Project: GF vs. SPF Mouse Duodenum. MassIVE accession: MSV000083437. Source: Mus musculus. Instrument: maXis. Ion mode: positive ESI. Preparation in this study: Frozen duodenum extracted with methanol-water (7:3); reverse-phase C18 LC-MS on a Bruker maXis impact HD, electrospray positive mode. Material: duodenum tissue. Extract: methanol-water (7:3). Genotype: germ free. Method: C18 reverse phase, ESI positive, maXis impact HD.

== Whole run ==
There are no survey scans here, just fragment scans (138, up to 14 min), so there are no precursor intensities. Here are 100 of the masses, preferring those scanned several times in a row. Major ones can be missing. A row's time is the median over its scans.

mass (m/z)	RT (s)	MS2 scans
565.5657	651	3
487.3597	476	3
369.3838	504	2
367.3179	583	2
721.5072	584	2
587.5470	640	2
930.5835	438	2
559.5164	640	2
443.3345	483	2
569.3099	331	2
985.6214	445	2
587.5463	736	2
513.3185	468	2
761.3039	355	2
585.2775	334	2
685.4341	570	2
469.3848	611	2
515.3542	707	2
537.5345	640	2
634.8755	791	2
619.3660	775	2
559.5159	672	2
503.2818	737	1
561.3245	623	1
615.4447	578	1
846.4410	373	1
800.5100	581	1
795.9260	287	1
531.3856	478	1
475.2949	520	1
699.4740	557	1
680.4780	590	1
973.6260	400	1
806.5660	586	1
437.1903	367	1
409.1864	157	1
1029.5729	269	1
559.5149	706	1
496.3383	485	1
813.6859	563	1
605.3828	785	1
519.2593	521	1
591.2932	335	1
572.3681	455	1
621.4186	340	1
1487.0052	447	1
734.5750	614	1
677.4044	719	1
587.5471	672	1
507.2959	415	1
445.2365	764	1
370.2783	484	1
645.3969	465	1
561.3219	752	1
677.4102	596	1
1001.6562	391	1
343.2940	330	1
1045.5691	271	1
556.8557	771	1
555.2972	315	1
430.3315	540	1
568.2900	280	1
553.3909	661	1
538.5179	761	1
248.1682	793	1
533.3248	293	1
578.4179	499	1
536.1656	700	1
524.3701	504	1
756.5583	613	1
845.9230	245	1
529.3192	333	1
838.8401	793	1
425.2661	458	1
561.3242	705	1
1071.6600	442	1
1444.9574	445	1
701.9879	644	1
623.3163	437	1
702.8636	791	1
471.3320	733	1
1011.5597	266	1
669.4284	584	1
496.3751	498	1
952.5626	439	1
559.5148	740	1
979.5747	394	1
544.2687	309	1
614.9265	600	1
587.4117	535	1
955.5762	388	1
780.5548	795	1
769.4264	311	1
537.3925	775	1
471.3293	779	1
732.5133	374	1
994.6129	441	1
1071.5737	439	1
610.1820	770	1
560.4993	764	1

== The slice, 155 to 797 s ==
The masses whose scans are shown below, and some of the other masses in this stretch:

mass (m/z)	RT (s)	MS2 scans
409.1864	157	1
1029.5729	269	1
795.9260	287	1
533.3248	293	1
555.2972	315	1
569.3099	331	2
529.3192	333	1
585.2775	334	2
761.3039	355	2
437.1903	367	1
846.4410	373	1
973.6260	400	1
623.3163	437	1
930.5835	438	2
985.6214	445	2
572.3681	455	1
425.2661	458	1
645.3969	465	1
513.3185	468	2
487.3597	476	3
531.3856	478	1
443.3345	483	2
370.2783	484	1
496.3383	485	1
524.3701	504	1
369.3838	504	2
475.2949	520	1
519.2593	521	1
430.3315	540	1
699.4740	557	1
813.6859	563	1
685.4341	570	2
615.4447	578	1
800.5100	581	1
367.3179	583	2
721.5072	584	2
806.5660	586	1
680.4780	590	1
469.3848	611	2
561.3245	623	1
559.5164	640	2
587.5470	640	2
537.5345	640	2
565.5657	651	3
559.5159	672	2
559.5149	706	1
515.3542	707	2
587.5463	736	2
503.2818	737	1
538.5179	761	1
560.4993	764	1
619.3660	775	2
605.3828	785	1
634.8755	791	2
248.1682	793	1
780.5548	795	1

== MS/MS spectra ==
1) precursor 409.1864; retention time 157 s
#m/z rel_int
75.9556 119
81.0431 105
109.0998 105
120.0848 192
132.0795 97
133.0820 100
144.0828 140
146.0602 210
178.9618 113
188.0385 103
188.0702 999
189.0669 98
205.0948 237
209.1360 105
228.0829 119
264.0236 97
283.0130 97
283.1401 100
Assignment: Likely formula C22H24N4O4 ([M+H]+, ion C22H25N4O4+).

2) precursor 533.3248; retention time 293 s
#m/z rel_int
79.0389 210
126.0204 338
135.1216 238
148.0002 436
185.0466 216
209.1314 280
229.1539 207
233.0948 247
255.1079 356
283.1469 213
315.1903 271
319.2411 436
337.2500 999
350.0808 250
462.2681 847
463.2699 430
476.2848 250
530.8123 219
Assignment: Ion formula probably C26H49N2O7S+. Class: Steroids and steroid derivatives.
Peak formulas, by exact mass:
  m/z 462.2681 C26H40NO4S+
  m/z 337.2500 C19H33N2O3+
  m/z 315.1903 C15H27N2O5+
  m/z 255.1079 C16H17NS+•
  m/z 233.0948 C9H17N2O3S+
  m/z 229.1539 C11H21N2O3+
  m/z 209.1314 C8H21N2O2S+
  m/z 185.0466 C11H7NO2+•
  m/z 79.0389 C2H7O3+
Possible structures for C26H45NO7S [M+NH4]+ (probability):
  0.15 CC(CCC(=O)NCCS(=O)(=O)O)C1CCC2C3(O)CCC4CC(O)CCC4(C)C3CC(O)C12C
  0.08 Taurocholic acid, CC(CCC(=O)NCCS(=O)(=O)O)C1CCC2C3C(O)CC4CC(O)CCC4(C)C3CC(O)C12C
  0.06 CC(CCC(=O)NCCS(=O)(=O)O)C1CCC2C3CC(O)C4CC(O)CCC4(C)C3CC(O)C12C
  0.71 not listed

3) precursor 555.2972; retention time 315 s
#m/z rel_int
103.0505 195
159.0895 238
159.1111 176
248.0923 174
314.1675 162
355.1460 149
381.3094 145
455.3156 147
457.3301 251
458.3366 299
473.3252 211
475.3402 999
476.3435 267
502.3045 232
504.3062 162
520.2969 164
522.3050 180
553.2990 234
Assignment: Ion formula C27H48NaO8S+; adduct and structure open. This scan alone may not settle the call.

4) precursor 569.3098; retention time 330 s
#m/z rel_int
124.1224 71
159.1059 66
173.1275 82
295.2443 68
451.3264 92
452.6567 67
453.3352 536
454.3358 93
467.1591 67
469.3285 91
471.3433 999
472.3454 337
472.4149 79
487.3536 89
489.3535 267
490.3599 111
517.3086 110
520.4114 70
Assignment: Likely formula C28H50O8S ([M+Na]+, ion C28H50NaO8S+). This scan alone may not settle the call.
Peak formulas, by exact mass:
  m/z 489.3535 C28H50NaO5+
  m/z 471.3433 C28H48NaO4+
  m/z 453.3352 C25H50NaO3S+
  m/z 451.3264 C23H47O8+

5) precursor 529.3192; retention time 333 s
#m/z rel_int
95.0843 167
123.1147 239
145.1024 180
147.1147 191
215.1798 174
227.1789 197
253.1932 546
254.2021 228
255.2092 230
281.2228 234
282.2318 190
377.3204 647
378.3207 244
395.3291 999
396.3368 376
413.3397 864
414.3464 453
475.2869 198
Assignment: Mass differences fit 3 H2O to 475.2869.

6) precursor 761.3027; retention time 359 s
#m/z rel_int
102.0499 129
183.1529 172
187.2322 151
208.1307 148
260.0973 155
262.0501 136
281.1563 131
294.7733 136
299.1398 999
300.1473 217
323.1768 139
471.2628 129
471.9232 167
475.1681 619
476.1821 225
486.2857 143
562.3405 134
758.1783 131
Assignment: Ion formula probably C39H45N4O12+.
Peak formulas, by exact mass:
  m/z 476.1821 C26H26N3O6+
  m/z 475.1681 C18H27N4O11+
  m/z 471.2628 C30H35N2O3+
  m/z 323.1768 C20H23N2O2+
  m/z 300.1473 C17H20N2O3+•
  m/z 299.1398 C17H19N2O3+
  m/z 260.0973 C7H18NO9+
Possible structures for C39H44N4O12 [M+H]+ (probability):
  0.14 Bilirubin glucuronide, C=CC1=C(C)C(=Cc2[nH]c(Cc3[nH]c(C=C4NC(=O)C(C)=C4C=C)c(C)c3CCC(=O)O)c(CCC(=O)OC3OC(C(=O)O)C(O)C(O)C3O)c2C)NC1=O
  0.09 mono(glucosyluronic acid)bilirubin, C=CC1=C(C)C(=Cc2[nH]c(Cc3[nH]c(C=C4NC(=O)C(C)=C4C=C)c(C)c3CCC(=O)OC3OC(C(=O)O)C(O)C(O)C3O)c(CCC(=O)O)c2C)NC1=O
  0.06 C=CC1=C(C)C(=Cc2[nH]c(Cc3[nH]c(C=C4NC(=O)C(C)=C4C=C)c(C)c3CCC(=O)O)c(CCC(=O)OC3C(O)OC(C(=O)O)C(O)C3O)c2C)NC1=O
  0.04 C=CC1=C(C)C(=Cc2[nH]c(Cc3[nH]c(C=C4NC(=O)C(C)=C4C=C)c(C)c3CCC(=O)OC3C(O)C(O)OC(C(=O)O)C3O)c(CCC(=O)O)c2C)NC1=O
  0.67 not listed

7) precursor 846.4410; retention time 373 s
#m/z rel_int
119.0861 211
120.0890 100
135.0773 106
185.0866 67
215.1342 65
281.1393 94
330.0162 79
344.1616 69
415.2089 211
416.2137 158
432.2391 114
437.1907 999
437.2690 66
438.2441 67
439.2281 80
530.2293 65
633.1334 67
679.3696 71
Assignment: Ion formula probably C48H64NO12+. This ion alone may not settle the call.
Peak formulas, by exact mass:
  m/z 679.3696 C36H55O12+
  m/z 439.2281 C30H31O3+
  m/z 438.2441 C30H32NO2+
  m/z 437.2690 C28H37O4+
  m/z 437.1907 C33H25O+
  m/z 432.2391 C24H34NO6+
  m/z 416.2137 C16H34NO11+
  m/z 281.1393 C15H21O5+
  m/z 119.0861 C9H11+

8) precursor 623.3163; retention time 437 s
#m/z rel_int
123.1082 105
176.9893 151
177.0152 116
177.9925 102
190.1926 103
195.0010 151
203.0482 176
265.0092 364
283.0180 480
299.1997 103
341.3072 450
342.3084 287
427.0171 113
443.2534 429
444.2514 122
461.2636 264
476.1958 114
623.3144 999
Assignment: Ion formula probably C27H53NaO12P+. This scan alone may not settle the call.

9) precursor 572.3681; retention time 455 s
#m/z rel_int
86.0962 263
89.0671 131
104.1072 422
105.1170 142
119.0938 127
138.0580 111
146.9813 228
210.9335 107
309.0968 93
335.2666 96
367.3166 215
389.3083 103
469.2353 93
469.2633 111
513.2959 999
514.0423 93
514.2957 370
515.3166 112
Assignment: Ion formula C28H56NNaO7P+; adduct and structure open.
Peak formulas, by exact mass:
  m/z 513.2959 C25H47NaO7P+
  m/z 367.3166 C21H44NaO3+
  m/z 146.9813 C2H5NaO4P+
  m/z 104.1072 C5H14NO+
  m/z 86.0962 C5H12N+

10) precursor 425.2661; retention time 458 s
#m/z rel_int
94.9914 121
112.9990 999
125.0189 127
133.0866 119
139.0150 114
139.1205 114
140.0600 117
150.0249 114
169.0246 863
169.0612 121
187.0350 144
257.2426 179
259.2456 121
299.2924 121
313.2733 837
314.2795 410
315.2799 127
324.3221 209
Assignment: Likely CCCCCCCCCCCCCCCC(=O)OCC(O)COP(=O)(O)OC or a close isomer (C20H41O7P, [M+H]+).

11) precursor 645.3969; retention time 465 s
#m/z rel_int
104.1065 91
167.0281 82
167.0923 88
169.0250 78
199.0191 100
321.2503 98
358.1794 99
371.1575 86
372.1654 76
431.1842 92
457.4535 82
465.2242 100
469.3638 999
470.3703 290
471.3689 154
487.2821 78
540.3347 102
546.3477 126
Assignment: Ion formula probably C35H58NaO9+. This scan alone may not settle the call.
Peak formulas, by exact mass:
  m/z 471.3689 C27H51O6+
  m/z 469.3638 C29H50NaO3+
  m/z 169.0250 C9H6NaO2+
  m/z 167.0923 C6H15O5+

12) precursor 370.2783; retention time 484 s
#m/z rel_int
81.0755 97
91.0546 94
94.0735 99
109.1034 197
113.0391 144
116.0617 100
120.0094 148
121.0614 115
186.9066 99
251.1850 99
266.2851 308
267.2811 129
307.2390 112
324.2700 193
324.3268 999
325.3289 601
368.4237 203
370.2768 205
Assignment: Small ions: 113.0391 C9H5+, 91.0546 C7H7+.

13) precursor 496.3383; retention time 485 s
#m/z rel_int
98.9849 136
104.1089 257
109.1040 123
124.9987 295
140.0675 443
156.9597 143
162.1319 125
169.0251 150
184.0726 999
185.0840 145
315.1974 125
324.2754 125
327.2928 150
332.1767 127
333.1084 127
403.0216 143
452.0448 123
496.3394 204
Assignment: Ion formula probably C24H51NO7P+.

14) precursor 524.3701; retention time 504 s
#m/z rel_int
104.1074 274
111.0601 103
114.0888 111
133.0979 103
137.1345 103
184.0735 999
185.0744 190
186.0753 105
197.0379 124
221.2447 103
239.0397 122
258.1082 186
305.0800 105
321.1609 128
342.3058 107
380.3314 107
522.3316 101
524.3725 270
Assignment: Lipid: LPC 18:0 (C26H54NO7P, [M+H]+).
Peak formulas, by exact mass:
  m/z 524.3725 precursor
  m/z 184.0735 C5H15NO4P+
  m/z 104.1074 C5H14NO+

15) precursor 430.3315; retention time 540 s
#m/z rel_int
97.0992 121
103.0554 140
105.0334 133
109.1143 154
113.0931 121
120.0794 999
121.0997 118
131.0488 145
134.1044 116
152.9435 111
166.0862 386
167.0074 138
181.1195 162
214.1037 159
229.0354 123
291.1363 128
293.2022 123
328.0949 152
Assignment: Ion formula C27H44NO3+; adduct and structure open.

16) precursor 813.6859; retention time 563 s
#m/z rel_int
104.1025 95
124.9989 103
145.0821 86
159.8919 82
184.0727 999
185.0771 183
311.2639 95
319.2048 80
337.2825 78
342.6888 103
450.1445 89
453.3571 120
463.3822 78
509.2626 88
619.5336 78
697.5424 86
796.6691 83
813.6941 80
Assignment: Fragments are those of a sphingomyelin. Mass fits SM 42:2;O2, C47H93N2O6P, as [M+H]+.
Peak formulas, by exact mass:
  m/z 813.6941 precursor
  m/z 184.0727 C5H15NO4P+

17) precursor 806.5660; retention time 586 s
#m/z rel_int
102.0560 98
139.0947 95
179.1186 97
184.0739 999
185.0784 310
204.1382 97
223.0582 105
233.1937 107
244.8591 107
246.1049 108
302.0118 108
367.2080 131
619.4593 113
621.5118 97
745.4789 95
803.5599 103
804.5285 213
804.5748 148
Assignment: phosphatidylcholine; PC 38:6; C46H80NO8P; [M+H]+. Only the total of carbons and double bonds is known.
Peak formulas, by exact mass:
  m/z 204.1382 C13H18NO+
  m/z 184.0739 C5H15NO4P+

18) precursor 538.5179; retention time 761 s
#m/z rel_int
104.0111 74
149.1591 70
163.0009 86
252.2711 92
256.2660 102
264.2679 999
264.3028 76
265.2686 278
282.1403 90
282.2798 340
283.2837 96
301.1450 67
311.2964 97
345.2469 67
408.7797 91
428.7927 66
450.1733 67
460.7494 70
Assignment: Lipid: Cer 18:1;O2/16:0 (C34H67NO3, [M+H]+). Double-bond positions are not determined.
Peak formulas, by exact mass:
  m/z 282.2798 C18H36NO+
  m/z 264.2679 C18H34N+

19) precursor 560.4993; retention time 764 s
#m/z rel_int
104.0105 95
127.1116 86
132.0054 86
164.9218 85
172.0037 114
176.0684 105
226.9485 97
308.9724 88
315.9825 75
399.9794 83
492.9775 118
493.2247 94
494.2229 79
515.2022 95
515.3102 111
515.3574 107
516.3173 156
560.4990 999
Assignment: Comes out with scan 18, and together they fit one molecule, C34H67NO3, as [M+H]+ there and [M+Na]+ here. The ion is then C34H67NNaO3+.

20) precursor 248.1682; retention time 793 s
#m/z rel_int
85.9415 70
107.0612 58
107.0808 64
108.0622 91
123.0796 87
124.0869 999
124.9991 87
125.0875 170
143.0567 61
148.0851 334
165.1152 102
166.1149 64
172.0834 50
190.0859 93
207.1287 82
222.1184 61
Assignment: Small ions: 107.0808 C3H11N2O2+.

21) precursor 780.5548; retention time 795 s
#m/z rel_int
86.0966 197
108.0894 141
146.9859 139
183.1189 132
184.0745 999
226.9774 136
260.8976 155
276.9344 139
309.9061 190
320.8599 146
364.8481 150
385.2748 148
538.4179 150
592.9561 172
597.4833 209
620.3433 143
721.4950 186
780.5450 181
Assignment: Ion formula probably C44H79NO8P+. Some main peaks are unassigned, so the spectrum may be mixed.

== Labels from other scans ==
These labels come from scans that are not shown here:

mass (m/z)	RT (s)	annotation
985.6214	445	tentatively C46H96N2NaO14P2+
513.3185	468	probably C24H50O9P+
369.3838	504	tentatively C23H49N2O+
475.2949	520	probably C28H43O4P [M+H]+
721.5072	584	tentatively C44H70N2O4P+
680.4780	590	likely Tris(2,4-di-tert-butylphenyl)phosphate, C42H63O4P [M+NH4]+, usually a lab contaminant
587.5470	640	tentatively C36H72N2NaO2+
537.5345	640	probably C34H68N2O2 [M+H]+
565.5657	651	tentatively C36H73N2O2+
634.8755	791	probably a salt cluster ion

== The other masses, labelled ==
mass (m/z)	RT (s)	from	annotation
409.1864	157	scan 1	probably C22H24N4O4 [M+H]+
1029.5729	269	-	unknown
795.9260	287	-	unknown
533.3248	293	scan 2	tentatively C26H49N2O7S+
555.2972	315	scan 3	probably C27H48NaO8S+
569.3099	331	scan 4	probably C28H50O8S [M+Na]+
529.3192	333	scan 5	unknown
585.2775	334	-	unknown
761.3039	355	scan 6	tentatively C39H45N4O12+
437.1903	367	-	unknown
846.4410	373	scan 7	tentatively C48H64NO12+
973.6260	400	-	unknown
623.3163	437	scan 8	tentatively C27H53NaO12P+
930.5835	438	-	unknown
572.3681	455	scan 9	C28H56NNaO7P+
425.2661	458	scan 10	likely CCCCCCCCCCCCCCCC(=O)OCC(O)COP(=O)(O)OC or an isomer, C20H41O7P [M+H]+
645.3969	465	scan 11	tentatively C35H58NaO9+
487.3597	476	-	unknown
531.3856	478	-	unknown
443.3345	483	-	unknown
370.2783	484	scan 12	unknown
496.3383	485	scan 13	tentatively C24H51NO7P+
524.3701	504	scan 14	LPC 18:0, C26H54NO7P [M+H]+
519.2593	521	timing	probably [M+2Na-H]+ of the molecule that gives 475.2949 (C28H43O4P)
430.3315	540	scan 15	probably C27H44NO3+
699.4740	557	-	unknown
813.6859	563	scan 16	SM 42:2;O2, C47H93N2O6P [M+H]+
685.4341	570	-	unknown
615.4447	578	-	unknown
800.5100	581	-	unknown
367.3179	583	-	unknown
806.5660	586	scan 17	PC 38:6, C46H80NO8P [M+H]+
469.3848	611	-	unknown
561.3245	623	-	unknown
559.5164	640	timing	probably [M+Na]+ of the molecule that gives 537.5345 (C34H68N2O2)
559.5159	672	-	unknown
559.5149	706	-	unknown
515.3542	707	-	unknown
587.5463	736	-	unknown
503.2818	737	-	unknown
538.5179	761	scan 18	Cer 18:1;O2/16:0, C34H67NO3 [M+H]+
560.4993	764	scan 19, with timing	probably [M+Na]+ of the molecule that gives 538.5179 (Cer 18:1;O2/16:0)
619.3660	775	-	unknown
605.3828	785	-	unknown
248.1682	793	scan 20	unknown
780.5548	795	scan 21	tentatively C44H79NO8P+ (the spectrum may be mixed)

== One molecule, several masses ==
- At 520 s, 2 masses probably come from one molecule, C28H43O4P: 475.2949 [M+H]+ and 519.2593 [M+2Na-H]+.
- At 640 s, 2 masses probably come from one molecule, C34H68N2O2: 537.5345 [M+H]+ and 559.5164 [M+Na]+.
- At 761 s, 2 masses probably come from one molecule, Cer 18:1;O2/16:0 (C34H67NO3): 538.5179 [M+H]+ and 560.4993 [M+Na]+.